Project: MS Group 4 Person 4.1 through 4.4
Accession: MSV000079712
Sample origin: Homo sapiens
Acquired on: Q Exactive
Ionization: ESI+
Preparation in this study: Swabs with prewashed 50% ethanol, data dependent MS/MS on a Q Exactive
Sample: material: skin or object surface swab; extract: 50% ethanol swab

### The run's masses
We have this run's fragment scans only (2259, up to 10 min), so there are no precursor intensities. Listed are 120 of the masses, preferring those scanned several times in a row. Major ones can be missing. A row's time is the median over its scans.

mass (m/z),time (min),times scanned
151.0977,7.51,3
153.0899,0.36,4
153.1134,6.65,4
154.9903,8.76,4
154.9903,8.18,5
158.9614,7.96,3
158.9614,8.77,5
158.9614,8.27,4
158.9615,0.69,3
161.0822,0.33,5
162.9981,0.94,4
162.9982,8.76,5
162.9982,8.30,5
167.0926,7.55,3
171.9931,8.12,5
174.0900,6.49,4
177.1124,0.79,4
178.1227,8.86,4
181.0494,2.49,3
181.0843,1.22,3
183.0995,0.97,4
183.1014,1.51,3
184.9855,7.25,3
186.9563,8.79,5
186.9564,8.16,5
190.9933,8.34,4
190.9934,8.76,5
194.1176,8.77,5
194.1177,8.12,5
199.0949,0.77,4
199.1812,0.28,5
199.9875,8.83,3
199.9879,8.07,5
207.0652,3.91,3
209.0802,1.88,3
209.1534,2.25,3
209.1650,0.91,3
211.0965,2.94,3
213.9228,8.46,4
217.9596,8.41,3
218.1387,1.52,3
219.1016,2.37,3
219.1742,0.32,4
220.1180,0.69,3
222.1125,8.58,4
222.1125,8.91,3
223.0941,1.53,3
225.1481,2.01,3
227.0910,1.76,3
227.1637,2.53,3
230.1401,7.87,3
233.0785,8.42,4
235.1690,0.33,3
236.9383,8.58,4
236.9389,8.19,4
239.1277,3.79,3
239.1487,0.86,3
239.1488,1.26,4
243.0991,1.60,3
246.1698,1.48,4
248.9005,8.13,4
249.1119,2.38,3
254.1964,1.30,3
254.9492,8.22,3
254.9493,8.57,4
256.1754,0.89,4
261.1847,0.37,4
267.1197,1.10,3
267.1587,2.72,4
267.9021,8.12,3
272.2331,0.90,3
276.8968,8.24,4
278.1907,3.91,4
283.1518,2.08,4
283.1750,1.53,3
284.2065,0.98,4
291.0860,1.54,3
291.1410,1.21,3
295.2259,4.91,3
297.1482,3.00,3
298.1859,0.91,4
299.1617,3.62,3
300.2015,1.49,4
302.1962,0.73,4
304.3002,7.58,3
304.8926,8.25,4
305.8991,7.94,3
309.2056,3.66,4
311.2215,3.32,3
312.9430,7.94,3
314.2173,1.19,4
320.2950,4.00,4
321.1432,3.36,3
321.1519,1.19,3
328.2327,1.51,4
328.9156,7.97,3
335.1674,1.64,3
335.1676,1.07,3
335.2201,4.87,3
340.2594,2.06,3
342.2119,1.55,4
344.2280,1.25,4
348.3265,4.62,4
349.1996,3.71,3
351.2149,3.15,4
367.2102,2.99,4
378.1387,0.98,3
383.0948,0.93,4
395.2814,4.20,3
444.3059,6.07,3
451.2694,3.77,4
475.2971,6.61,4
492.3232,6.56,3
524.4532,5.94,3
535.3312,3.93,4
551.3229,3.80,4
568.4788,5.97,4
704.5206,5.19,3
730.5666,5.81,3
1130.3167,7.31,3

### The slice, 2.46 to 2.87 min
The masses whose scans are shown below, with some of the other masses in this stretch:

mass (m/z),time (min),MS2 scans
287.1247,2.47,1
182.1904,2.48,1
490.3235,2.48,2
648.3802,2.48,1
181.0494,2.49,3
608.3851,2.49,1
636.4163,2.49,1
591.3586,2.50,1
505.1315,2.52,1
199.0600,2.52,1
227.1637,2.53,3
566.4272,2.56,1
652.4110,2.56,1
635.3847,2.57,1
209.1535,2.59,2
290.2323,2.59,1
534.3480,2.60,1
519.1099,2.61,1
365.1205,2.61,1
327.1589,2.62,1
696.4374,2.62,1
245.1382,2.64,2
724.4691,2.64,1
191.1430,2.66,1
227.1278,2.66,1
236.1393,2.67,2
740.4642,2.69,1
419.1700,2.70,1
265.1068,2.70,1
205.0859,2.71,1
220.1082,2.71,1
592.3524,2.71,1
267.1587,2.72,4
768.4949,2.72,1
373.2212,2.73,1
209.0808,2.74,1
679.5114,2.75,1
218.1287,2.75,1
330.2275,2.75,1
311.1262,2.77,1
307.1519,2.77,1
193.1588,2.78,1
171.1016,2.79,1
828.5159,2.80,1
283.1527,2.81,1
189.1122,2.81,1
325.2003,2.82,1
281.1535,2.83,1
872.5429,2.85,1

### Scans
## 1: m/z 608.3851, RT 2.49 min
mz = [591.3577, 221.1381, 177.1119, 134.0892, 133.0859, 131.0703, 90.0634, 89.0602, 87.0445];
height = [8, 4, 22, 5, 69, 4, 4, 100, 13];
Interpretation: [M+NH4]+, C26H54O14, OCCOCCOCCOCCOCCOCCOCCOCCOCCOCCOCCOCCOCCO, HO-PEG13-OH [level 2].
Peak assignments: 87.0445 C4H7O2+; 89.0602 C4H9O2+ (*CCOCCO); 177.1119 C8H17O4+ (*CCOCCOCCOCCO); 221.1381 C10H21O5+ (*CCOCCOCCOCCOCCO)

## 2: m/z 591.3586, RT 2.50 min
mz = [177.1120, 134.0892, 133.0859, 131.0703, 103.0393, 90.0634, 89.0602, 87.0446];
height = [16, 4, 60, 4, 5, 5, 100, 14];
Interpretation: Comes out with scan 1, and together they fit one molecule, C26H54O14, as [M+NH4]+ there and [M+H]+ here. Putatively HO-PEG13-OH (C26H54O14, [M+H]+): O(CCOCCOCCO)CCOCCOCCOCCOCCOCCOCCOCCOCCOCCO.
Peak assignments: 87.0446 C4H7O2+; 89.0602 C4H9O2+ (*CCOCCO); 131.0703 C6H11O3+; 177.1120 C8H17O4+ (*CCOCCOCCOCCO)

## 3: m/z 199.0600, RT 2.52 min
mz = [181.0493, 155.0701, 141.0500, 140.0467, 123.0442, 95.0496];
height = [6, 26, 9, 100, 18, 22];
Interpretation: Neutral formula C9H10O5 ([M+H]+); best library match Syringic acid, SMILES COc1cc(C(=O)O)cc(OC)c1O. Belongs to Benzene and substituted derivatives.
Peak assignments: 95.0496 C6H7O+; 123.0442 C7H7O2+ (C2H4O3 lost); 140.0467 C7H8O3+•; 155.0701 C8H11O3+ (CO2 lost); 181.0493 C9H9O4+ (H2O lost)

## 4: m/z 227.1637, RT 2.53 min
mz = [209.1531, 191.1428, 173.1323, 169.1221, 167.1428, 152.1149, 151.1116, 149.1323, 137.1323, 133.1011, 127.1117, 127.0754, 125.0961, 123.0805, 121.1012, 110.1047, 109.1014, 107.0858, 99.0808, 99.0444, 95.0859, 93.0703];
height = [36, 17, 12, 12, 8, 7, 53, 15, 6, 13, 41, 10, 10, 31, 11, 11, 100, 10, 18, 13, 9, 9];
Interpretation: The ion is C13H23O3+. Estimated probability 1.00.
Peak assignments: 93.0703 C7H9+; 95.0859 C7H11+; 99.0444 C5H7O2+; 99.0808 C6H11O+; 107.0858 C8H11+; 109.1014 C8H13+; 121.1012 C9H13+; 123.0805 C8H11O+; 125.0961 C8H13O+; 127.0754 C7H11O2+; 127.1117 C8H15O+; 137.1323 C10H17+ (C3H6O3 lost); 149.1323 C11H17+ (C2H6O3 lost); 151.1116 C10H15O+ (C3H8O2 lost); 167.1428 C11H19O+ (C2H4O2 lost); 169.1221 C10H17O2+ (C3H6O lost); 173.1323 C13H17+ (3 H2O lost); 191.1428 C13H19O+ (2 H2O lost); 209.1531 C13H21O2+ (H2O lost)

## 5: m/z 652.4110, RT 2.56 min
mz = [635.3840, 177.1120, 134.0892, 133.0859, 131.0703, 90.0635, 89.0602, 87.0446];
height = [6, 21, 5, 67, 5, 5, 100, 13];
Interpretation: Tentative: HO-PEG14-OH (C28H58O15, [M+NH4]+), C(COCCOCCOCCOCCOCCOCCO)OCCOCCOCCOCCOCCOCCOCCO, or a close isomer.
Peak assignments: 87.0446 C4H7O2+; 89.0602 C4H9O2+; 131.0703 C6H11O3+; 177.1120 C8H17O4+

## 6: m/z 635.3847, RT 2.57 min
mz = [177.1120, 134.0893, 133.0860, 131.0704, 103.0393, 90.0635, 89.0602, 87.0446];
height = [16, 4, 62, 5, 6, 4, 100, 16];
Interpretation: Elutes with scan 5, and together they fit one molecule, C28H58O15, as [M+NH4]+ there and [M+H]+ here. [M+H]+ of C28H58O15, probably HO-PEG14-OH, OCCOCCOCCOCCOCCOCCOCCOCCOCCOCCOCCOCCOCCOCCO. Estimated probability 0.83. Class: Organooxygen compounds.
Chance of each structure for C28H58O15 [M+H]+: HO-PEG14-OH, OCCOCCOCCOCCOCCOCCOCCOCCOCCOCCOCCOCCOCCOCCO 83%; something else 17%
Peak assignments: 87.0446 C4H7O2+; 89.0602 C4H9O2+ (*CCOCCO); 103.0393 C4H7O3+; 131.0704 C6H11O3+; 177.1120 C8H17O4+ (*CCOCCOCCOCCO)

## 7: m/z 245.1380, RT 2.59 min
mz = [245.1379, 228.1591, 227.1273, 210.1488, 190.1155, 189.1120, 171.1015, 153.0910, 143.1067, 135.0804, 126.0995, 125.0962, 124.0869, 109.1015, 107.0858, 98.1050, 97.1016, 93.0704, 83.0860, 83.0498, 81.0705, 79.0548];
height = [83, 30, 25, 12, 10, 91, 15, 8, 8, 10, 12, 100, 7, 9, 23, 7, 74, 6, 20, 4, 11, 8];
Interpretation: The ion is C12H21O5+. Estimated probability 0.99.
Peak assignments: 79.0548 C6H7+; 81.0705 C6H9+; 83.0498 C5H7O+; 83.0860 C6H11+; 93.0704 C7H9+; 97.1016 C7H13+; 107.0858 C8H11+; 109.1015 C8H13+; 125.0962 C8H13O+; 135.0804 C9H11O+; 143.1067 C8H15O2+; 153.0910 C9H13O2+ (C3H8O3 lost); 171.1015 C9H15O3+ (C3H6O2 lost); 189.1120 C9H17O4+ (C3H4O lost); 227.1273 C12H19O4+ (H2O lost); 245.1379 precursor

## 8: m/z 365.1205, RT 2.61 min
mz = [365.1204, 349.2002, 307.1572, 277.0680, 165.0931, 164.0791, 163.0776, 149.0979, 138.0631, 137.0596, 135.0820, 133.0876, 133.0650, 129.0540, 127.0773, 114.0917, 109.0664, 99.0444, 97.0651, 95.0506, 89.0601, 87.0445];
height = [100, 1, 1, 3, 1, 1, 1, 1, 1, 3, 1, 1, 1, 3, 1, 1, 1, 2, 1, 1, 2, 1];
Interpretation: Small ions: 114.0917 C6H12NO+, 99.0444 C5H7O2+, 97.0651 C6H9O+, 89.0601 C4H9O2+, 87.0445 C4H7O2+. Often a marker: 89.0601 (polyethylene glycol unit); isomers are possible.

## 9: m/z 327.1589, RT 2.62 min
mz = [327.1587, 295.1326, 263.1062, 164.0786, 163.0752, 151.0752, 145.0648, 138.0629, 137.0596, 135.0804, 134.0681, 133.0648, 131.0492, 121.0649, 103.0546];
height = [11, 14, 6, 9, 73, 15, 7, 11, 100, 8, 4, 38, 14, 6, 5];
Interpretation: The ion is C20H23O4+. Estimated probability 1.00.
Peak assignments: 103.0546 C8H7+; 121.0649 C8H9O+; 131.0492 C9H7O+; 133.0648 C9H9O+; 135.0804 C9H11O+; 137.0596 C8H9O2+; 145.0648 C10H9O+; 151.0752 C9H11O2+; 163.0752 C10H11O2+; 263.1062 C18H15O2+; 295.1326 C19H19O3+ (CH4O lost); 327.1587 precursor

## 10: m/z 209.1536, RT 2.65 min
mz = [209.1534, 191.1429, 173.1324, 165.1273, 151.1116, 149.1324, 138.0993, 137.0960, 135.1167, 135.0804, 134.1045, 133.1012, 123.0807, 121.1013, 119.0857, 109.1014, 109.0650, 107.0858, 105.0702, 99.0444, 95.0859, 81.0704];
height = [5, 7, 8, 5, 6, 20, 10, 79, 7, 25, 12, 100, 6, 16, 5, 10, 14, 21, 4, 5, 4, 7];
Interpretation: The ion is C13H21O2+. Estimated probability 1.00.
Peak assignments: 81.0704 C6H9+; 95.0859 C7H11+; 99.0444 C5H7O2+; 105.0702 C8H9+; 107.0858 C8H11+; 109.0650 C7H9O+; 109.1014 C8H13+; 119.0857 C9H11+ (C4H10O2 lost); 121.1013 C9H13+ (C4H8O2 lost); 123.0807 C8H11O+ (C5H10O lost); 135.0804 C9H11O+ (C4H10O lost); 135.1167 C10H15+ (C3H6O2 lost); 137.0960 C9H13O+ (C4H8O lost); 149.1324 C11H17+ (C2H4O2 lost); 151.1116 C10H15O+ (C3H6O lost); 165.1273 C11H17O+ (C2H4O lost); 173.1324 C13H17+ (2 H2O lost); 191.1429 C13H19O+ (H2O lost); 209.1534 precursor

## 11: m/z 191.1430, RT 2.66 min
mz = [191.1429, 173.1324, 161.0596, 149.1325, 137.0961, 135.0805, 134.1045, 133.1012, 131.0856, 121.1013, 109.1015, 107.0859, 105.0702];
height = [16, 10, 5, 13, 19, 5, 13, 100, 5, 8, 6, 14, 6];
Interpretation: The ion is C13H19O+. Estimated probability 1.00.
Peak assignments: 105.0702 C8H9+ (C5H10O lost); 107.0859 C8H11+ (C5H8O lost); 109.1015 C8H13+ (C5H6O lost); 121.1013 C9H13+ (C4H6O lost); 131.0856 C10H11+ (C3H8O lost); 135.0805 C9H11O+ (C4H8 lost); 137.0961 C9H13O+ (C4H6 lost); 149.1325 C11H17+ (C2H2O lost); 173.1324 C13H17+ (H2O lost); 191.1429 precursor

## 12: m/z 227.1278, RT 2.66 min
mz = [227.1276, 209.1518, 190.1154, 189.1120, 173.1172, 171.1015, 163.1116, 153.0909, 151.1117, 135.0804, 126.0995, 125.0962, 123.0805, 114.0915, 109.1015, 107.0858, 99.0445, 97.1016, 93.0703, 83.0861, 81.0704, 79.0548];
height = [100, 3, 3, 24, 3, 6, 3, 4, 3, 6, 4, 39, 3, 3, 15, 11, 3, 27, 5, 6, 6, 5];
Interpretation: The ion is C12H19O4+. Estimated probability 1.00.
Peak assignments: 79.0548 C6H7+; 81.0704 C6H9+; 83.0861 C6H11+; 93.0703 C7H9+; 97.1016 C7H13+; 99.0445 C5H7O2+; 107.0858 C8H11+; 109.1015 C8H13+; 123.0805 C8H11O+; 125.0962 C8H13O+; 135.0804 C9H11O+ (C3H8O3 lost); 151.1117 C10H15O+ (C2H4O3 lost); 153.0909 C9H13O2+ (C3H6O2 lost); 163.1116 C11H15O+ (CH2O2 + H2O lost); 171.1015 C9H15O3+ (C3H4O lost); 173.1172 C9H17O3+ (C3H2O lost); 189.1120 C9H17O4+ (C3H2 lost); 227.1276 precursor

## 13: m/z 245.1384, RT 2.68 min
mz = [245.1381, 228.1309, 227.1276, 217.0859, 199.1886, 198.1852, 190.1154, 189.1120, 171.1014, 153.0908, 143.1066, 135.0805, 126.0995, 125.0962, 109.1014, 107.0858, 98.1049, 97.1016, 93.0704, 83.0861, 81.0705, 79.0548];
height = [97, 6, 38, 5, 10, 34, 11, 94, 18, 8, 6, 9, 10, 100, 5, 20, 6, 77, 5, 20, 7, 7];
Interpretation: The ion is C12H21O5+. Estimated probability 0.99.
Peak assignments: 79.0548 C6H7+; 81.0705 C6H9+; 83.0861 C6H11+; 93.0704 C7H9+; 97.1016 C7H13+; 107.0858 C8H11+; 109.1014 C8H13+; 125.0962 C8H13O+; 135.0805 C9H11O+; 143.1066 C8H15O2+; 153.0908 C9H13O2+ (C3H8O3 lost); 171.1014 C9H15O3+ (C3H6O2 lost); 189.1120 C9H17O4+ (C3H4O lost); 227.1276 C12H19O4+ (H2O lost); 245.1381 precursor

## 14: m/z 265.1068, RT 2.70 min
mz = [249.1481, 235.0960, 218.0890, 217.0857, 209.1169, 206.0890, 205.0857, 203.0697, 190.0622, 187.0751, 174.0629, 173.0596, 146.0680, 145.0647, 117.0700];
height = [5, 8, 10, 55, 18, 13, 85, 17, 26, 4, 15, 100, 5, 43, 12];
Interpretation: The ion is C14H17O5+. Estimated probability 1.00.
Peak assignments: 117.0700 C9H9+; 145.0647 C10H9O+; 173.0596 C11H9O2+ (C3H8O3 lost); 187.0751 C12H11O2+ (C2H6O3 lost); 190.0622 C11H10O3+•; 203.0697 C12H11O3+ (C2H6O2 lost); 205.0857 C12H13O3+ (C2H4O2 lost); 209.1169 C12H17O3+ (C2O2 lost); 217.0857 C13H13O3+ (CH4O2 lost); 235.0960 C13H15O4+ (CH2O lost)

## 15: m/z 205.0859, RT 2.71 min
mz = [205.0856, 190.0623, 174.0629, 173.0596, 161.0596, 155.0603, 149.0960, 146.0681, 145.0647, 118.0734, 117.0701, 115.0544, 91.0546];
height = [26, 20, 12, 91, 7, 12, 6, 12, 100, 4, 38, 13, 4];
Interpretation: Level 3: related to the [M+H-H2O]+ ion of Sinapyl alcohol, COc1cc(C=CCO)cc(OC)c1O, with +C (+12.0000 Da). That gives C12H13O3+. Treat the relationship as a lead only.
Peak assignments: 91.0546 C7H7+; 115.0544 C9H7+ (C3H6O3 lost); 117.0701 C9H9+ (C3H4O3 lost); 145.0647 C10H9O+ (C2H4O2 lost); 161.0596 C10H9O2+ (C2H4O lost); 173.0596 C11H9O2+ (CH4O lost); 190.0623 C11H10O3+•; 205.0856 precursor

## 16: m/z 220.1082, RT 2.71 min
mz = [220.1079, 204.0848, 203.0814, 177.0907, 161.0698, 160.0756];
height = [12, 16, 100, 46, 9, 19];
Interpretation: [M+H]+ of C11H13N3O2; best candidate, uncertain: [2-(5-hydroxy-1H-indol-3-yl)ethyl]urea, NC(=O)NCCc1c[nH]c2ccc(O)cc12. Estimated probability 0.53.
Chance of each structure for C11H13N3O2 [M+H]+: [2-(5-hydroxy-1H-indol-3-yl)ethyl]urea, NC(=O)NCCc1c[nH]c2ccc(O)cc12 53%; [3-(2-aminoethyl)-1H-indol-5-yl] carbamate, NCCc1c[nH]c2ccc(OC(N)=O)cc12 5%; something else 42%
Peak assignments: 160.0756 C10H10NO+ (CH4N2O lost); 203.0814 C11H11N2O2+ (NH3 lost); 220.1079 precursor

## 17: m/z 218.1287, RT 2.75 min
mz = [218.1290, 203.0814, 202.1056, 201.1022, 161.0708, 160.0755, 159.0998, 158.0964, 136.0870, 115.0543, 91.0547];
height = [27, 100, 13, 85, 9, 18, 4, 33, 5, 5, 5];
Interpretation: Ion formula probably C12H16N3O+. Estimated probability 0.58.
Peak assignments: 91.0547 C7H7+; 115.0543 C9H7+; 136.0870 C7H10N3+ (C5H6O lost); 158.0964 C11H12N+ (CH4N2O lost); 160.0755 C10H10NO+ (C2H6N2 lost); 161.0708 C9H9N2O+ (C3H7N lost); 201.1022 C12H13N2O+ (NH3 lost); 218.1290 precursor

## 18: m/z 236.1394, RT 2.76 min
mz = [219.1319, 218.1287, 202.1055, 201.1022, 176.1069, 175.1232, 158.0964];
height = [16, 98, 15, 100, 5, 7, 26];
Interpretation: The ion is C12H18N3O2+. Estimated probability 0.98.
Peak assignments: 158.0964 C11H12N+ (CH6N2O2 lost); 175.1232 C11H15N2+ (CH3NO2 lost); 176.1069 C11H14NO+ (CH4N2O lost); 201.1022 C12H13N2O+ (H2O + NH3 lost); 218.1287 C12H16N3O+ (H2O lost)

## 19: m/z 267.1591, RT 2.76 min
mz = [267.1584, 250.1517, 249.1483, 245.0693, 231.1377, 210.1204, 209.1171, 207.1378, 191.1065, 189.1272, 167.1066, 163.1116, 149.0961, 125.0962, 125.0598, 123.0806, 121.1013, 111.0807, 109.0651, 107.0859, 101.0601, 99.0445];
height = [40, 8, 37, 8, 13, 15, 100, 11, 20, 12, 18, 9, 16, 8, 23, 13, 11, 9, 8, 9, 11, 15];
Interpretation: The ion is C15H23O4+. Estimated probability 1.00.
Peak assignments: 99.0445 C5H7O2+; 101.0601 C5H9O2+; 107.0859 C8H11+; 109.0651 C7H9O+; 111.0807 C7H11O+; 121.1013 C9H13+; 123.0806 C8H11O+; 125.0598 C7H9O2+; 125.0962 C8H13O+; 149.0961 C10H13O+; 163.1116 C11H15O+; 167.1066 C10H15O2+; 189.1272 C13H17O+ (C2H6O3 lost); 191.1065 C12H15O2+ (C3H8O2 lost); 207.1378 C13H19O2+ (C2H4O2 lost); 209.1171 C12H17O3+ (C3H6O lost); 231.1377 C15H19O2+ (2 H2O lost); 249.1483 C15H21O3+ (H2O lost); 267.1584 precursor

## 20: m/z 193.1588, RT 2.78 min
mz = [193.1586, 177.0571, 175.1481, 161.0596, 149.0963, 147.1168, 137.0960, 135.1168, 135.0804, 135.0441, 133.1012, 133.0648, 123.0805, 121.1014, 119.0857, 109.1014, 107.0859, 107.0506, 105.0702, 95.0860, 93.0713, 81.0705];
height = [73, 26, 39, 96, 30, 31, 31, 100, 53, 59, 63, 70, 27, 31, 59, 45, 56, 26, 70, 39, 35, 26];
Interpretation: The ion is C13H21O+. Estimated probability 1.00.
Peak assignments: 81.0705 C6H9+; 95.0860 C7H11+ (C6H10O lost); 105.0702 C8H9+ (C5H12O lost); 107.0859 C8H11+ (C5H10O lost); 109.1014 C8H13+ (C5H8O lost); 119.0857 C9H11+ (C4H10O lost); 121.1014 C9H13+ (C4H8O lost); 123.0805 C8H11O+ (C5H10 lost); 135.0804 C9H11O+ (C4H10 lost); 135.1168 C10H15+ (C3H6O lost); 137.0960 C9H13O+ (C4H8 lost); 147.1168 C11H15+ (C2H6O lost); 149.0963 C10H13O+ (C3H8 lost); 175.1481 C13H19+ (H2O lost); 193.1586 precursor

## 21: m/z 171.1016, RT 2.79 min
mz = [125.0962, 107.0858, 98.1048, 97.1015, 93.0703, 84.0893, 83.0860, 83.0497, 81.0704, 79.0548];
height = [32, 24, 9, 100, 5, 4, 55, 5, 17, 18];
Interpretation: The ion is C9H15O3+. Estimated probability 1.00.
Peak assignments: 79.0548 C6H7+ (C3H8O3 lost); 81.0704 C6H9+ (C3H6O3 lost); 83.0497 C5H7O+ (C4H8O2 lost); 83.0860 C6H11+ (C3H4O3 lost); 93.0703 C7H9+ (C2H6O3 lost); 97.1015 C7H13+ (C2H2O3 lost); 107.0858 C8H11+ (CH2O2 + H2O lost); 125.0962 C8H13O+ (CH2O2 lost)

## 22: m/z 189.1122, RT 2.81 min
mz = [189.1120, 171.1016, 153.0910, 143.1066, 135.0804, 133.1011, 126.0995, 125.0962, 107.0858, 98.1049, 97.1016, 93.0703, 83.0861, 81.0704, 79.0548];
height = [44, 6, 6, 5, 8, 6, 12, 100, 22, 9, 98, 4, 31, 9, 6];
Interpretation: [M+H]+, C9H16O4, O=C(O)CCCCCCCC(=O)O, Azelaic acid [level 2] Shorthand FA 9:1;O2. (Lipids and lipid-like molecules / Fatty Acyls).
Peak assignments: 79.0548 C6H7+; 81.0704 C6H9+; 83.0861 C6H11+; 93.0703 C7H9+; 97.1016 C7H13+ (C2H4O4 lost); 107.0858 C8H11+; 125.0962 C8H13O+ (CH2O2 + H2O lost); 135.0804 C9H11O+ (3 H2O lost); 143.1066 C8H15O2+ (CH2O2 lost); 153.0910 C9H13O2+ (2 H2O lost); 171.1016 C9H15O3+ (H2O lost); 189.1120 precursor

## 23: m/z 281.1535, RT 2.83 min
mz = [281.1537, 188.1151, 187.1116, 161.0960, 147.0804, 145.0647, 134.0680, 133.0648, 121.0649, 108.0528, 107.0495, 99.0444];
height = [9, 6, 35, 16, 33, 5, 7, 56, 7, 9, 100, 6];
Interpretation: The ion is C19H21O2+. Estimated probability 0.98.
Peak assignments: 99.0444 C5H7O2+; 107.0495 C7H7O+; 121.0649 C8H9O+; 133.0648 C9H9O+; 145.0647 C10H9O+; 147.0804 C10H11O+; 161.0960 C11H13O+; 187.1116 C13H15O+ (C6H6O lost); 281.1537 precursor

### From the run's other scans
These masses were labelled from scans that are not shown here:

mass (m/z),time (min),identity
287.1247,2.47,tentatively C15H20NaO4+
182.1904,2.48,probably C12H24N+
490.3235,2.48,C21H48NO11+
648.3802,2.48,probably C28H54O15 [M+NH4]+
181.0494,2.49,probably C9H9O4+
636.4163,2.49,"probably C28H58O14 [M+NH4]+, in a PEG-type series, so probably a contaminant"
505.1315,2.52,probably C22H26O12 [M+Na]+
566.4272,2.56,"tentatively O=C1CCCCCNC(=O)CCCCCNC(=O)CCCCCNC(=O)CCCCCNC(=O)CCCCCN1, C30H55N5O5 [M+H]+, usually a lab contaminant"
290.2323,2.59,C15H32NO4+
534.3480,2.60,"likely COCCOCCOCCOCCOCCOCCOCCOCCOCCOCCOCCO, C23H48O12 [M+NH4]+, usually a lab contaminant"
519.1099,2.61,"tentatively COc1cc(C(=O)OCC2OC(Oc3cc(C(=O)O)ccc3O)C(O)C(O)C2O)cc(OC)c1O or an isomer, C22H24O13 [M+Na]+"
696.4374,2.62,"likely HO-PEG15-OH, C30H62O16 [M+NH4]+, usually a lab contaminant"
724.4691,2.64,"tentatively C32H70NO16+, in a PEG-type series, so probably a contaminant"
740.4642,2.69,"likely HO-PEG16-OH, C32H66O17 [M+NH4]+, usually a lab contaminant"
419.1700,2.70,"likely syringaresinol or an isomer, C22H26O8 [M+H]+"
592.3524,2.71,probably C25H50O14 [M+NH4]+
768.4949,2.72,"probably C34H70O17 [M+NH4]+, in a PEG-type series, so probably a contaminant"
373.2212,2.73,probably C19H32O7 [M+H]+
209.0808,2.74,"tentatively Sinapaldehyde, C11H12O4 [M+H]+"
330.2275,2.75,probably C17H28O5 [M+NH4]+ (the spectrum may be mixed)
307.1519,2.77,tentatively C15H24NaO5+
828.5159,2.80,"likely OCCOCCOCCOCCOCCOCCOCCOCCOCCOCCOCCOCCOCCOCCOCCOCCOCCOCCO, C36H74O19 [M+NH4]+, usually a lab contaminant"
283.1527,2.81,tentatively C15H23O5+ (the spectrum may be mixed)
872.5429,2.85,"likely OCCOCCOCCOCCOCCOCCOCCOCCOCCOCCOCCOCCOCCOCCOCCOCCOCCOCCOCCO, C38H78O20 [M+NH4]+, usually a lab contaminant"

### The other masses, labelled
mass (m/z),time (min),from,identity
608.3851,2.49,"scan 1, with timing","probably [M+NH4]+ of the molecule that gives 591.3586 (putatively HO-PEG13-OH), usually a lab contaminant"
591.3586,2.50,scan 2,"putatively HO-PEG13-OH, C26H54O14 [M+H]+, usually a lab contaminant"
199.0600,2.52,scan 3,"putatively Syringic acid, C9H10O5 [M+H]+"
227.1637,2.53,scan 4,C13H23O3+
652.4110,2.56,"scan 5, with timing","probably [M+NH4]+ of the molecule that gives 635.3847 (likely HO-PEG14-OH), usually a lab contaminant"
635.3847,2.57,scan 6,"likely HO-PEG14-OH, C28H58O15 [M+H]+, usually a lab contaminant"
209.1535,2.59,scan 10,C13H21O2+
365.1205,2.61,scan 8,unknown
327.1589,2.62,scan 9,C20H23O4+
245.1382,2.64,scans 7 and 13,C12H21O5+
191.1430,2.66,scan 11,C13H19O+
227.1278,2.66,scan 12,C12H19O4+
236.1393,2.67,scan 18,C12H18N3O2+
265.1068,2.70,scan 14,C14H17O5+
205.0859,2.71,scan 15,C12H13O3+
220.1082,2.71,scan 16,"tentatively [2-(5-hydroxy-1H-indol-3-yl)ethyl]urea, C11H13N3O2 [M+H]+"
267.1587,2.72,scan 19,C15H23O4+
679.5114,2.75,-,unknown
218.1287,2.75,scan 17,tentatively C12H16N3O+
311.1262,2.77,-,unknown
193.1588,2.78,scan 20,C13H21O+
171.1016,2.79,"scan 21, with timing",probably [M+H-H2O]+ of the molecule that gives 189.1122 (putatively Azelaic acid)
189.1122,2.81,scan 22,"putatively Azelaic acid, C9H16O4 [M+H]+"
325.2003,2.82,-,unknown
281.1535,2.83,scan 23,C19H21O2+

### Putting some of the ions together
- At 2.50 min, 2 masses probably come from one molecule, putatively HO-PEG13-OH (C26H54O14), usually a lab contaminant: 591.3586 [M+H]+ and 608.3851 [M+NH4]+.
- At 2.57 min, 2 masses probably come from one molecule, likely HO-PEG14-OH (C28H58O15), usually a lab contaminant: 635.3847 [M+H]+ and 652.4110 [M+NH4]+.
- At 2.81 min, 2 masses probably come from one molecule, putatively Azelaic acid (C9H16O4): 189.1122 [M+H]+ and 171.1016 [M+H-H2O]+.